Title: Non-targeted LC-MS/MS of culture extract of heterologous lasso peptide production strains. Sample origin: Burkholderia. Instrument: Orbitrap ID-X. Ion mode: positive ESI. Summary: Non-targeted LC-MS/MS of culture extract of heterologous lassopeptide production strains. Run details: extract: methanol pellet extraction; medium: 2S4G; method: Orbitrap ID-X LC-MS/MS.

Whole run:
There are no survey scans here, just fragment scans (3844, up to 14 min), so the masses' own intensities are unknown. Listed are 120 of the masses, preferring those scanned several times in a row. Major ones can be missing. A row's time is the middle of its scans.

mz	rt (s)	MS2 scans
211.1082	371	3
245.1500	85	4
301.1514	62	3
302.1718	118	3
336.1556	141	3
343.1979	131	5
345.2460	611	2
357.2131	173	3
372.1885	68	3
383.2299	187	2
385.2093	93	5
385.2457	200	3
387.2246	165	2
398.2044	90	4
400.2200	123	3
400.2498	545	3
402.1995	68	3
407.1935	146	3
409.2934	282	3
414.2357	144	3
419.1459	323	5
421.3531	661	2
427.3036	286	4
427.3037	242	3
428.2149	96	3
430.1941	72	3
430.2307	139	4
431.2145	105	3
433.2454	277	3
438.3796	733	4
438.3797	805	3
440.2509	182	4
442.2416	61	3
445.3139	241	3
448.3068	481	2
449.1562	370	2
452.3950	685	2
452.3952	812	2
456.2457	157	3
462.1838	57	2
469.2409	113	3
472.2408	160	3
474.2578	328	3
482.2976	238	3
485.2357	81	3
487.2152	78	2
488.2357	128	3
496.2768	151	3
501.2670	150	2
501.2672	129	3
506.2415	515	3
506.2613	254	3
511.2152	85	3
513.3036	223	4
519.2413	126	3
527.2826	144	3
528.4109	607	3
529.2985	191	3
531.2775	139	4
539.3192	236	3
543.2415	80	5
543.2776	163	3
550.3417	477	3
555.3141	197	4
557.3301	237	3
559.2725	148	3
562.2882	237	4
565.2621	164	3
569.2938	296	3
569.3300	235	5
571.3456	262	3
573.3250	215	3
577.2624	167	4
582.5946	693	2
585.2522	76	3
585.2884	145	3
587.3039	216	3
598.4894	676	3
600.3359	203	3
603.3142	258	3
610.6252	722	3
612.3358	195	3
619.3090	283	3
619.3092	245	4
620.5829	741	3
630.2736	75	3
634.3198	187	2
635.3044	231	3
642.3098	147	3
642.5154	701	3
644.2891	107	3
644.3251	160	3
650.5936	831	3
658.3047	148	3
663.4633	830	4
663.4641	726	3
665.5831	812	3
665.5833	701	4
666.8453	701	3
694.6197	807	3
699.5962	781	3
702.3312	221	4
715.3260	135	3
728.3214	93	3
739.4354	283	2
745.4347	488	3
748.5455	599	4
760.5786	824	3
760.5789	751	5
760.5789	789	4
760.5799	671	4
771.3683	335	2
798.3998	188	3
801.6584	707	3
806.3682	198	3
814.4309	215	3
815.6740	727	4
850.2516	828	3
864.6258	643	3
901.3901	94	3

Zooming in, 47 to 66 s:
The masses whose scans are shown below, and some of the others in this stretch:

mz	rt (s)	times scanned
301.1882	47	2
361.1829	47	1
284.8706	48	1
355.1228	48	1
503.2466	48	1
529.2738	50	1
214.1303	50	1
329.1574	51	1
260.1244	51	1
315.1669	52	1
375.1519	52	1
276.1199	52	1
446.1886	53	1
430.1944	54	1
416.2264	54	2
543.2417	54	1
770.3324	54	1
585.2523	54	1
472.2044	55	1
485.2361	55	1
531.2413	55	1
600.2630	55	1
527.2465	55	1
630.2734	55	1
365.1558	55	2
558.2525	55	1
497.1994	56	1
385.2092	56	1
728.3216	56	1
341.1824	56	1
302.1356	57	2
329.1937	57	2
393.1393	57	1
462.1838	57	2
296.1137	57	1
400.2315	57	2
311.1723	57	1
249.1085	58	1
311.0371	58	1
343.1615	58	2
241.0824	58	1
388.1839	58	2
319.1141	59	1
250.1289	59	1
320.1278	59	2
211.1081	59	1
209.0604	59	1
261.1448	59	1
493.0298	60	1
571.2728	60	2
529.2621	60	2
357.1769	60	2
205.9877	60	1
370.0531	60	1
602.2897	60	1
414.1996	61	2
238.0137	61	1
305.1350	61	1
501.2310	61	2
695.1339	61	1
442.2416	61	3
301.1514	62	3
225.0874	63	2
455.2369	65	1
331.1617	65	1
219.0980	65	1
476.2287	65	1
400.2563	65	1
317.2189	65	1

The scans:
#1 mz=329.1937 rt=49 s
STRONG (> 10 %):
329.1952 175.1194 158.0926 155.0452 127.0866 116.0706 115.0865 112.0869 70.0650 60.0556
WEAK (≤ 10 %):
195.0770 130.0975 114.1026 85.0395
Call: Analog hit: a known compound | CCC(C)C(N)C(=O)N1CCCC1C(=O)NC(CCCN=C(N)N)C(=O)O | [M+H]+ | delta -56.0626 | -C4H8. (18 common, 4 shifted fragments) That gives C13H24N6O4 ([M+H]+). The formula is firmer than the structure.
Peak assignments: 329.1952 C13H25N6O4+ (precursor); 175.1194 C6H15N4O2+; 158.0926 C6H12N3O2+; 155.0452 C6H7N2O3+; 130.0975 C5H12N3O+; 127.0866 C6H11N2O+; 116.0706 C5H10NO2+; 115.0865 C5H11N2O+; 114.1026 C5H12N3+; 112.0869 C5H10N3+; 85.0395 C3H5N2O+; 70.0650 C4H8N+

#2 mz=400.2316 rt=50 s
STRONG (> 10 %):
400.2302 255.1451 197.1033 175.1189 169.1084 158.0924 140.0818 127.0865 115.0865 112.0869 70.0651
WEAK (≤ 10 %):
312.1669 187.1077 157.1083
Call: Likely formula C16H29N7O5 ([M+H]+, ion C16H30N7O5+). Estimated probability 0.93.
Peak assignments: 400.2302 C16H30N7O5+ (precursor); 312.1669 C13H22N5O4+ (C3H8N2O lost); 255.1451 C11H19N4O3+; 197.1033 C8H13N4O2+; 187.1077 C8H15N2O3+; 175.1189 C6H15N4O2+; 169.1084 C7H13N4O+; 158.0924 C6H12N3O2+; 157.1083 C6H13N4O+; 140.0818 C6H10N3O+; 127.0865 C6H11N2O+; 115.0865 C5H11N2O+; 112.0869 C5H10N3+; 70.0651 C4H8N+

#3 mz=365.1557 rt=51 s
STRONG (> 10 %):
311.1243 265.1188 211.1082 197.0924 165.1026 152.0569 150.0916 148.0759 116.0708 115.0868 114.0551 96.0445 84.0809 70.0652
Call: Likely formula C14H24N2O9 ([M+H]+, ion C14H25N2O9+). Estimated probability 0.93.
Peak assignments: 311.1243 C14H19N2O6+ (3 H2O lost); 265.1188 C13H17N2O4+; 211.1082 C10H15N2O3+; 197.0924 C9H13N2O3+; 165.1026 C9H13N2O+; 150.0916 C9H12NO+; 148.0759 C9H10NO+; 116.0708 C5H10NO2+; 115.0868 C5H11N2O+; 114.0551 C5H8NO2+; 96.0445 C5H6NO+; 84.0809 C5H10N+; 70.0652 C4H8N+

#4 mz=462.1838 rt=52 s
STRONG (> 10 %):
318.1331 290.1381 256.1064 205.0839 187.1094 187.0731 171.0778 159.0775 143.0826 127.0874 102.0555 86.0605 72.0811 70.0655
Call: By mass alone: 102.0555 C4H8NO2+, 86.0605 C4H8NO+, 72.0811 C4H10N+, 70.0655 C4H8N+. No confident formula. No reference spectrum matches.

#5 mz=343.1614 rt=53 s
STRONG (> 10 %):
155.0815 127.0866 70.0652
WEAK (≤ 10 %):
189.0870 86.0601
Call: Likely formula C14H22N4O6 ([M+H]+, ion C14H23N4O6+). Estimated probability 1.00. Class: Carboxylic acids and derivatives.
Candidates for C14H22N4O6 [M+H]+, with the chance of each: NCC(=O)N1CCCC1C(=O)N1CC(O)CC1C(=O)NCC(=O)O (in silico): 0.20; other: 0.80
Peak assignments: 189.0870 C7H13N2O4+; 155.0815 C7H11N2O2+; 127.0866 C6H11N2O+; 86.0601 C4H8NO+; 70.0652 C4H8N+

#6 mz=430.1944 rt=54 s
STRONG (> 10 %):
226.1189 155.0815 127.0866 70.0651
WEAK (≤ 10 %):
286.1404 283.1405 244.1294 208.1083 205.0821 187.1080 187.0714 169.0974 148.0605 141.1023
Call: Likely formula C17H27N5O8 ([M+H]+, ion C17H28N5O8+). Estimated probability 0.98. Class: Polypeptides.
Candidates for C17H27N5O8 [M+H]+, with the chance of each: CC(NC(=O)C1CCCN1C(=O)CN)C(=O)NCC(=O)NC(CCC(=O)O)C(=O)O (in silico): 0.22; other: 0.78
Peak assignments: 286.1404 C12H20N3O5+; 283.1405 C12H19N4O4+; 244.1294 C10H18N3O4+; 226.1189 C10H16N3O3+; 208.1083 C10H14N3O2+; 205.0821 C7H13N2O5+; 187.1080 C8H15N2O3+; 187.0714 C7H11N2O4+; 169.0974 C8H13N2O2+; 155.0815 C7H11N2O2+; 148.0605 C5H10NO4+; 141.1023 C7H13N2O+; 127.0866 C6H11N2O+; 70.0651 C4H8N+

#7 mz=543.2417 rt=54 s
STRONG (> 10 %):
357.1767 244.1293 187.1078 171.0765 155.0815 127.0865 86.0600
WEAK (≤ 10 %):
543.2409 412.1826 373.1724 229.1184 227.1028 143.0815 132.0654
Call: Likely formula C22H34N6O10 ([M+H]+, ion C22H35N6O10+). Estimated probability 0.91.
Peak assignments: 543.2409 C22H35N6O10+ (precursor); 412.1826 C17H26N5O7+; 373.1724 C15H25N4O7+; 244.1293 C10H18N3O4+; 229.1184 C10H17N2O4+; 227.1028 C10H15N2O4+; 187.1078 C8H15N2O3+; 171.0765 C7H11N2O3+; 155.0815 C7H11N2O2+; 143.0815 C6H11N2O2+; 132.0654 C5H10NO3+; 127.0865 C6H11N2O+; 86.0600 C4H8NO+

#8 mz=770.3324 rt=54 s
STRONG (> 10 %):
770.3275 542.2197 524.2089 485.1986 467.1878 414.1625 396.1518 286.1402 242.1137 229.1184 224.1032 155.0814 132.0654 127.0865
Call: By mass alone: 155.0814 C7H11N2O2+, 132.0654 C5H10NO3+, 127.0865 C6H11N2O+. No confident formula. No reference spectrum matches.

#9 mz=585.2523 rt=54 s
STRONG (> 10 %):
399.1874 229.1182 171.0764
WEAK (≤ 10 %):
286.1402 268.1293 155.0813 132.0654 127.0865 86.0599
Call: Likely formula C24H36N6O11 ([M+H]+, ion C24H37N6O11+). Estimated probability 1.00.
Candidates for C24H36N6O11 [M+H]+, with the chance of each: NCC(=O)NC(CCC(=O)O)C(=O)N1CC(O)CC1C(=O)NCC(=O)N1CCCC1C(=O)N1CC(O)CC1C(=O)O (in silico): 0.13; other: 0.87
Peak assignments: 286.1402 C12H20N3O5+; 268.1293 C12H18N3O4+; 229.1182 C10H17N2O4+; 171.0764 C7H11N2O3+; 155.0813 C7H11N2O2+; 132.0654 C5H10NO3+; 127.0865 C6H11N2O+; 86.0599 C4H8NO+

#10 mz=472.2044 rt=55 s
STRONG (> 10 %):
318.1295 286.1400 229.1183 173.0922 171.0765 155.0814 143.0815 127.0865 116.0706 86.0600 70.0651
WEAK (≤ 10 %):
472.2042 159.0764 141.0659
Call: Likely formula C19H29N5O9 ([M+H]+, ion C19H30N5O9+). Estimated probability 0.94. Class: Polypeptides.
Candidates for C19H29N5O9 [M+H]+, with the chance of each: NCC(=O)N1CCCC1C(=O)N1CC(O)CC1C(=O)NCC(=O)NC(CCC(=O)O)C(=O)O (in silico): 0.17; other: 0.83
Peak assignments: 472.2042 C19H30N5O9+ (precursor); 318.1295 C12H20N3O7+; 286.1400 C12H20N3O5+; 229.1183 C10H17N2O4+; 173.0922 C7H13N2O3+; 171.0765 C7H11N2O3+; 159.0764 C6H11N2O3+; 155.0814 C7H11N2O2+; 143.0815 C6H11N2O2+; 141.0659 C6H9N2O2+; 127.0865 C6H11N2O+; 116.0706 C5H10NO2+; 86.0600 C4H8NO+; 70.0651 C4H8N+

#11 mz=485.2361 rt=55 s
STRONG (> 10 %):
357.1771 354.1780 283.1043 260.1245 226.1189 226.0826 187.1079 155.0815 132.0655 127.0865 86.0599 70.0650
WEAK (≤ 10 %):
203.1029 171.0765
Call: Likely formula C20H32N6O8 ([M+H]+, ion C20H33N6O8+). Estimated probability 0.93.
Peak assignments: 357.1771 C15H25N4O6+; 354.1780 C15H24N5O5+; 283.1043 C11H15N4O5+; 260.1245 C10H18N3O5+; 226.1189 C10H16N3O3+; 226.0826 C9H12N3O4+; 203.1029 C8H15N2O4+; 187.1079 C8H15N2O3+; 171.0765 C7H11N2O3+; 155.0815 C7H11N2O2+; 132.0655 C5H10NO3+; 127.0865 C6H11N2O+; 86.0599 C4H8NO+; 70.0650 C4H8N+

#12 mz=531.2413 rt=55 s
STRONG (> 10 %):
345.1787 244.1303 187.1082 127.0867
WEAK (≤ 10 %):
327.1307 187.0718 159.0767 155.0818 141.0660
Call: Likely formula C21H34N6O10 ([M+H]+, ion C21H35N6O10+). Estimated probability 0.98.
Peak assignments: 327.1307 C13H19N4O6+; 187.1082 C8H15N2O3+; 159.0767 C6H11N2O3+; 155.0818 C7H11N2O2+; 141.0660 C6H9N2O2+; 127.0867 C6H11N2O+

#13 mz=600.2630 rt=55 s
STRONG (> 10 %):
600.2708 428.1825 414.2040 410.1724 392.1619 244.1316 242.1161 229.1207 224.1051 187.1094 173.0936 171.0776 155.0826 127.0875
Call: No confident formula. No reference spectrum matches.

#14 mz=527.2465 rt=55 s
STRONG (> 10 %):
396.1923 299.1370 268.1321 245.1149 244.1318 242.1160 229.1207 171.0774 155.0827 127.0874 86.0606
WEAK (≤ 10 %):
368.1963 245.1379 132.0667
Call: Likely formula C22H34N6O9 ([M+H]+, ion C22H35N6O9+). Estimated probability 0.93. Class: Polypeptides.
Candidates for C22H34N6O9 [M+H]+, with the chance of each: NCC(=O)N1CCCC1C(=O)NC(CO)C(=O)NCC(=O)N1CCCC1C(=O)N1CC(O)CC1C(=O)O (in silico): 0.11; other: 0.89
Peak assignments: 368.1963 C21H26N3O3+; 268.1321 C15H16N4O+•; 245.1379 C12H21O5+; 245.1149 C11H13N6O+; 244.1318 C13H16N4O+•; 242.1160 C13H14N4O+•; 229.1207 C13H15N3O+•; 171.0774 C7H11N2O3+; 127.0874 C6H11N2O+; 86.0606 C4H8NO+

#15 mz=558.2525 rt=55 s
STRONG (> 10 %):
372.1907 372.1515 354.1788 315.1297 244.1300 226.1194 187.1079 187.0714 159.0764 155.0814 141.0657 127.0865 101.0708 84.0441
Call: Ion formula probably C22H36N7O10+. Another ion of the same compound would help confirm this. Estimated probability 0.58.
Peak assignments: 372.1515 C14H22N5O7+; 354.1788 C17H26N2O6+•; 226.1194 C10H16N3O3+; 187.1079 C8H15N2O3+; 187.0714 C7H11N2O4+; 159.0764 C6H11N2O3+; 155.0814 C7H11N2O2+; 141.0657 C6H9N2O2+; 127.0865 C6H11N2O+; 101.0708 C4H9N2O+; 84.0441 C4H6NO+

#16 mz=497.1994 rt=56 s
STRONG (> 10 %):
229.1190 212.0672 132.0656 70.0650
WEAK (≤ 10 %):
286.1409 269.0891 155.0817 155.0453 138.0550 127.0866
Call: Tentatively (NAG)(NAM)-None, CC(=O)NC1C(OC2C(CO)OC(O)C(NC(C)=O)C2OC(C)C(=O)O)OC(CO)C(O)C1O or a related isomer (C19H32N2O13, [M+H]+). Estimated probability 0.68. Class: Organooxygen compounds. This scan alone may not settle the call.
Candidates for C19H32N2O13 [M+H]+, with the chance of each: (NAG)(NAM)-None, CC(=O)NC1C(OC2C(CO)OC(O)C(NC(C)=O)C2OC(C)C(=O)O)OC(CO)C(O)C1O: 0.19; beta-MurNAc-(1->4)-GlcpNAc, CC(=O)NC1C(O)OC(CO)C(OC2OC(CO)C(O)C(OC(C)C(=O)O)C2NC(C)=O)C1O: 0.12; other: 0.69
Peak assignments: 229.1190 C10H17N2O4+; 212.0672 C10H12O5+•; 155.0817 C7H11N2O2+; 155.0453 C6H7N2O3+; 138.0550 C7H8NO2+; 132.0656 C5H10NO3+; 127.0866 C6H11N2O+; 70.0650 C4H8N+

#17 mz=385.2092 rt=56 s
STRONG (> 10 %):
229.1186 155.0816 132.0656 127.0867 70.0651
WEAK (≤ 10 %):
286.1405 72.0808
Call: Likely formula C17H28N4O6 ([M+H]+, ion C17H29N4O6+). Estimated probability 0.99.
Candidates for C17H28N4O6 [M+H]+, with the chance of each: CC(C)C(N)C(=O)NCC(=O)N1CCCC1C(=O)N1CC(O)CC1C(=O)O (in silico): 0.19; other: 0.81
Peak assignments: 286.1405 C12H20N3O5+ (C5H9NO lost); 229.1186 C10H17N2O4+; 155.0816 C7H11N2O2+; 132.0656 C5H10NO3+; 127.0867 C6H11N2O+; 72.0808 C4H10N+; 70.0651 C4H8N+

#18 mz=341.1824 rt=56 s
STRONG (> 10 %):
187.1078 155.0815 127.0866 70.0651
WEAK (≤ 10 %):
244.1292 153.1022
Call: [M+H]+ of C15H24N4O5; probably CC(NC(=O)C1CCCN1C(=O)CNC(=O)C1CCCN1)C(=O)O or a near isomer. Estimated probability 0.76. Class: Polypeptides.
Peak assignments: 244.1292 C10H18N3O4+ (C5H7NO lost); 187.1078 C8H15N2O3+; 155.0815 C7H11N2O2+; 153.1022 C8H13N2O+; 127.0866 C6H11N2O+; 70.0651 C4H8N+

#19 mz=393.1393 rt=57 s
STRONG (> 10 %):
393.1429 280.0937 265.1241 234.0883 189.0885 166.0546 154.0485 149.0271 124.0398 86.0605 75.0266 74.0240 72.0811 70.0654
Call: By mass alone: 124.0398 C6H6NO2+, 86.0605 C4H8NO+, 74.0240 C2H4NO2+, 72.0811 C4H10N+, 70.0654 C4H8N+. No confident formula. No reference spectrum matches.

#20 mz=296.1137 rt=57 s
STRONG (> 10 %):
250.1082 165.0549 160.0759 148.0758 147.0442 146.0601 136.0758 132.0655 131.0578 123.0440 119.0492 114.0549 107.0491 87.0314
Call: The ion is C14H18NO6+. Estimated probability 0.99. Class: Carboxylic acids and derivatives.
Peak assignments: 250.1082 C13H16NO4+ (CH2O2 lost); 165.0549 C9H9O3+; 160.0759 C10H10NO+; 148.0758 C9H10NO+; 147.0442 C9H7O2+; 146.0601 C9H8NO+; 136.0758 C8H10NO+; 132.0655 C5H10NO3+; 123.0440 C7H7O2+; 119.0492 C8H7O+; 114.0549 C5H8NO2+; 107.0491 C7H7O+

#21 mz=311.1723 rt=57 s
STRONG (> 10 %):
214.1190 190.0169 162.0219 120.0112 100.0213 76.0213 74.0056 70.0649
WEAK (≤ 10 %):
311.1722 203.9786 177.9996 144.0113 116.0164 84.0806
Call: Ion formula probably C14H23N4O4+. Another ion of the same compound would help confirm this. Much of the strong signal is not assigned to this ion.

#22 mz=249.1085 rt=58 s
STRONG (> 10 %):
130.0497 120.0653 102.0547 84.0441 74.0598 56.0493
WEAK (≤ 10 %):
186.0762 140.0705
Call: [M+H]+ of C9H16N2O6, probably gamma-glutamylthreonine, CC(O)C(NC(=O)CCC(N)C(=O)O)C(=O)O. Estimated probability 0.77. Class: Carboxylic acids and derivatives.
Candidates for C9H16N2O6 [M+H]+, with the chance of each: gamma-glutamylthreonine, CC(O)C(NC(=O)CCC(N)C(=O)O)C(=O)O: 0.77; other: 0.23
Peak assignments: 186.0762 C8H12NO4+ (CH5NO2 lost); 140.0705 C7H10NO2+; 130.0497 C5H8NO3+ (piece *C(=O)CCC(N)C(=O)O); 120.0653 C4H10NO3+ (piece *NC(C(=O)O)C(C)O); 102.0547 C4H8NO2+ (piece *CCC(N)C(=O)O); 84.0441 C4H6NO+; 74.0598 C3H8NO+; 56.0493 C3H6N+

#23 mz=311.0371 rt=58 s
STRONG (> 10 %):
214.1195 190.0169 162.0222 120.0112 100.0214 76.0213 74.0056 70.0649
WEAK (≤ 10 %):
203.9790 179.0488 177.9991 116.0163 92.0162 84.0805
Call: Likely formula C9H14N2O6S2 ([M+H]+, ion C9H15N2O6S2+). Estimated probability 0.91.
Peak assignments: 203.9790 C6H6NO3S2+; 190.0169 C6H8NO4S+; 179.0488 C5H11N2O3S+; 177.9991 C5H8NO2S2+; 162.0222 C5H8NO3S+; 120.0112 C3H6NO2S+; 116.0163 C4H6NOS+; 100.0214 C4H6NS+; 92.0162 C2H6NOS+; 84.0805 C5H10N+; 76.0213 C2H6NS+; 74.0056 C2H4NS+; 70.0649 C4H8N+

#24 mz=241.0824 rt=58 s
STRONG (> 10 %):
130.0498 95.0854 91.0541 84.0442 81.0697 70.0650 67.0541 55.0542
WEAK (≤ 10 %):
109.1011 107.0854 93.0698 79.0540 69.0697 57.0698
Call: The ion is C10H13N2O5+. Estimated probability 0.97. Class: Carboxylic acids and derivatives. This scan alone may not settle the call.
Candidates for C10H14N2O6 [M+H-H2O]+, with the chance of each: PyroGlu-Glu, O=C(O)CCC(NC(=O)C1CCC(=O)N1)C(=O)O: 0.19; O=C(O)CCC1N=C(O)C(CCC(=O)O)N=C1O: 0.04; NC(CCC(=O)O)C(=O)N1C(=O)CCC1C(=O)O (in silico): 0.03; other: 0.74
Peak assignments: 130.0498 C5H8NO3+; 109.1011 C8H13+; 107.0854 C8H11+; 95.0854 C7H11+; 93.0698 C7H9+; 91.0541 C7H7+; 84.0442 C4H6NO+; 81.0697 C6H9+; 79.0540 C6H7+; 70.0650 C4H8N+; 69.0697 C5H9+; 67.0541 C5H7+; 57.0698 C4H9+; 55.0542 C4H7+

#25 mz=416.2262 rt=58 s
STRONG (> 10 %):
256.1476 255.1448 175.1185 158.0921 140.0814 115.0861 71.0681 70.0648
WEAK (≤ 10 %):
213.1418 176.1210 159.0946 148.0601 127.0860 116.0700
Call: Likely formula C16H29N7O6 ([M+H]+, ion C16H30N7O6+). Estimated probability 0.88. Class: Polypeptides. This scan alone may not settle the call.
Peak assignments: 255.1448 C11H19N4O3+; 175.1185 C6H15N4O2+; 158.0921 C6H12N3O2+; 148.0601 C5H10NO4+; 140.0814 C6H10N3O+; 127.0860 C6H11N2O+; 116.0700 C5H10NO2+; 115.0861 C5H11N2O+; 70.0648 C4H8N+

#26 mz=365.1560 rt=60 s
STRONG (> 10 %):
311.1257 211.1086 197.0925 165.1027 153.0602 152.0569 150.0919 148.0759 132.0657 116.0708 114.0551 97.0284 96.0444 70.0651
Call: Likely formula C14H24N2O9 ([M+H]+, ion C14H25N2O9+). Estimated probability 0.93.
Peak assignments: 211.1086 C10H15N2O3+; 197.0925 C9H13N2O3+; 165.1027 C9H13N2O+; 150.0919 C9H12NO+; 148.0759 C9H10NO+; 132.0657 C5H10NO3+; 116.0708 C5H10NO2+; 114.0551 C5H8NO2+; 97.0284 C5H5O2+; 96.0444 C5H6NO+; 70.0651 C4H8N+

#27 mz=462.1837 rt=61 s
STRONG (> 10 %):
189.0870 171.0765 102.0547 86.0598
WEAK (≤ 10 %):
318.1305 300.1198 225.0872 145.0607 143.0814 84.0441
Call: Ion formula probably C17H28N5O10+. Estimated probability 0.59.
Peak assignments: 318.1305 C12H20N3O7+; 300.1198 C12H18N3O6+; 225.0872 C10H13N2O4+; 189.0870 C7H13N2O4+; 171.0765 C7H11N2O3+; 145.0607 C5H9N2O3+; 143.0814 C6H11N2O2+; 102.0547 C4H8NO2+; 86.0598 C4H8NO+; 84.0441 C4H6NO+

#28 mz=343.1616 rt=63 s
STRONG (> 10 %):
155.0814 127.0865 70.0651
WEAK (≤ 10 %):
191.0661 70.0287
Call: Likely formula C14H22N4O6 ([M+H]+, ion C14H23N4O6+). This scan alone may not settle the call. Estimated probability 0.86.
Candidates for C14H22N4O6 [M+H]+, with the chance of each: NCC(=O)N1CCCC1C(=O)N1CC(O)CC1C(=O)NCC(=O)O (in silico): 0.16; other: 0.84
Peak assignments: 191.0661 C6H11N2O5+; 155.0814 C7H11N2O2+; 127.0865 C6H11N2O+; 70.0651 C4H8N+; 70.0287 C3H4NO+

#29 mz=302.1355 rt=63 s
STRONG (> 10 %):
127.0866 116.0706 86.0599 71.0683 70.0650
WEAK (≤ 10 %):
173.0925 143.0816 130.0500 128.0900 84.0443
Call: Likely formula C12H19N3O6 ([M+H]+, ion C12H20N3O6+). Estimated probability 0.99.
Candidates for C12H19N3O6 [M+H]+, with the chance of each: Glypromate, NCC(=O)N1CCCC1C(=O)NC(CCC(=O)O)C(=O)O: 0.41; Pro-Gly-Glu, O=C(O)CCC(NC(=O)CNC(=O)C1CCCN1)C(=O)O: 0.09; NCC(=O)N1CC(O)CC1C(=O)N1CC(O)CC1C(=O)O: 0.03; O=C(NCC(=O)N1CC(O)CC1C(=O)O)C1CC(O)CN1: 0.03; Gly-Glu-Pro, NCC(=O)NC(CCC(=O)O)C(=O)N1CCCC1C(=O)O: 0.03; other: 0.41
Peak assignments: 173.0925 C7H13N2O3+; 143.0816 C6H11N2O2+; 130.0500 C5H8NO3+; 127.0866 C6H11N2O+; 116.0706 C5H10NO2+; 86.0599 C4H8NO+; 84.0443 C4H6NO+; 70.0650 C4H8N+

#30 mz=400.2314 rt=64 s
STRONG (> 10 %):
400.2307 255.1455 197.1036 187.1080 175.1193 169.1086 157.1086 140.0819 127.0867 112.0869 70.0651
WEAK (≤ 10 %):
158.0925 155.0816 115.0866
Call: Likely formula C16H29N7O5 ([M+H]+, ion C16H30N7O5+). Estimated probability 0.93.
Peak assignments: 400.2307 C16H30N7O5+ (precursor); 255.1455 C11H19N4O3+; 197.1036 C8H13N4O2+; 187.1080 C8H15N2O3+; 175.1193 C6H15N4O2+; 169.1086 C7H13N4O+; 158.0925 C6H12N3O2+; 157.1086 C6H13N4O+; 155.0816 C7H11N2O2+; 140.0819 C6H10N3O+; 127.0867 C6H11N2O+; 115.0866 C5H11N2O+; 112.0869 C5H10N3+; 70.0651 C4H8N+

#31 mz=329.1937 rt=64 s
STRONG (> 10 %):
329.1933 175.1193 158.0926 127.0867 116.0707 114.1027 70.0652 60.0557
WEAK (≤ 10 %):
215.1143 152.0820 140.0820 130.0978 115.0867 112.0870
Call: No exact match. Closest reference: a known compound, CCC(C)C(N)C(=O)N1CCCC1C(=O)NC(CCCN=C(N)N)C(=O)O ([M+H]+ 385.2558), shifted by -56.0626 (-C4H8). 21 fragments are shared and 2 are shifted. Likely C13H24N6O4, observed as [M+H]+. The link is tentative.
Peak assignments: 329.1933 C13H25N6O4+ (precursor); 175.1193 C6H15N4O2+; 158.0926 C6H12N3O2+; 140.0820 C6H10N3O+; 130.0978 C5H12N3O+; 127.0867 C6H11N2O+; 116.0707 C5H10NO2+; 115.0867 C5H11N2O+; 114.1027 C5H12N3+; 112.0870 C5H10N3+; 70.0652 C4H8N+

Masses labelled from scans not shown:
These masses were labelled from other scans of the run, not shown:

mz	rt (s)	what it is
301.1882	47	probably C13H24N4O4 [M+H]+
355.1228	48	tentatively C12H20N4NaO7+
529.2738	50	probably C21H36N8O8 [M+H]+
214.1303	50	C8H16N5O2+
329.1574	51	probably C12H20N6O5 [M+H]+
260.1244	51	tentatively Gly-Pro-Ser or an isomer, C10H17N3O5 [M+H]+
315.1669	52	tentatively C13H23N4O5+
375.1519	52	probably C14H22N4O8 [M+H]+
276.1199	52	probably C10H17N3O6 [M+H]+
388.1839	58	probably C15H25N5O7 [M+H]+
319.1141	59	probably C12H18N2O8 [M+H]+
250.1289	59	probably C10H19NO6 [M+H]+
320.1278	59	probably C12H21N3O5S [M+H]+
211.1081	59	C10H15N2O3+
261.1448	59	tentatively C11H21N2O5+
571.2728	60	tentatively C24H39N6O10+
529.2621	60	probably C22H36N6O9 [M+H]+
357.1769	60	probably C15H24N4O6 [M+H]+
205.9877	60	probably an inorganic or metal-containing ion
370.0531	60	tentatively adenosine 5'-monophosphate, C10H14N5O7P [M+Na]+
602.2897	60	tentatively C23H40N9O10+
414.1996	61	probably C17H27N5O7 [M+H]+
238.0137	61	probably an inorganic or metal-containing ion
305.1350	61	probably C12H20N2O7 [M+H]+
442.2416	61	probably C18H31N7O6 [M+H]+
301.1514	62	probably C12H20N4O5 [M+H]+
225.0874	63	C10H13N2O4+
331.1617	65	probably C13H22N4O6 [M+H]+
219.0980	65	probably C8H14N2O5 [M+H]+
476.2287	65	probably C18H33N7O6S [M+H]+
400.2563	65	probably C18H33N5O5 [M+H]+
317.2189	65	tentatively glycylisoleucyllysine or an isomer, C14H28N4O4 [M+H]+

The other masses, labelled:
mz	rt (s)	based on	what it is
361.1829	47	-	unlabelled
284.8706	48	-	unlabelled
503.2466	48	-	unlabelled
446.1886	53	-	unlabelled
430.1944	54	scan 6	probably C17H27N5O8 [M+H]+
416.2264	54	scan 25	probably C16H29N7O6 [M+H]+
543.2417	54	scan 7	probably C22H34N6O10 [M+H]+
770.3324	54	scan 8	unlabelled
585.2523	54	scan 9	probably C24H36N6O11 [M+H]+
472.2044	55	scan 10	probably C19H29N5O9 [M+H]+
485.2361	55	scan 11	probably C20H32N6O8 [M+H]+
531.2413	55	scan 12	probably C21H34N6O10 [M+H]+
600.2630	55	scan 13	unlabelled
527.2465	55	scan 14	probably C22H34N6O9 [M+H]+
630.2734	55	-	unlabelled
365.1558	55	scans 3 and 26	probably C14H24N2O9 [M+H]+
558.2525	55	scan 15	tentatively C22H36N7O10+
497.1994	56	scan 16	tentatively (NAG)(NAM)-None or an isomer, C19H32N2O13 [M+H]+
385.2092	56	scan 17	probably C17H28N4O6 [M+H]+
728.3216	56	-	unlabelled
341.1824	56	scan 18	likely CC(NC(=O)C1CCCN1C(=O)CNC(=O)C1CCCN1)C(=O)O or an isomer, C15H24N4O5 [M+H]+
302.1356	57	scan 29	probably C12H19N3O6 [M+H]+
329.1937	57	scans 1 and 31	probably C13H24N6O4 [M+H]+
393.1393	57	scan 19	unlabelled
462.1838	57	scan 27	tentatively C17H28N5O10+
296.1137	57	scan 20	C14H18NO6+
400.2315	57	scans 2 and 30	probably C16H29N7O5 [M+H]+
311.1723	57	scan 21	tentatively C14H23N4O4+ (the spectrum may be mixed)
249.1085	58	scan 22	likely gamma-glutamylthreonine, C9H16N2O6 [M+H]+
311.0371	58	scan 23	probably C9H14N2O6S2 [M+H]+
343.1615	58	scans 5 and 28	probably C14H22N4O6 [M+H]+
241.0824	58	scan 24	probably C10H13N2O5+
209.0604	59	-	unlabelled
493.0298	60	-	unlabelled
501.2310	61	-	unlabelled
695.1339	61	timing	probably [2M+H]+ of the molecule that gives 370.0531 (tentatively adenosine 5'-monophosphate)
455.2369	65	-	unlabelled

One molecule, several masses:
- At 60 s, 2 masses probably come from one molecule, tentatively adenosine 5'-monophosphate (C10H14N5O7P): 370.0531 [M+Na]+ and 695.1339 [2M+H]+.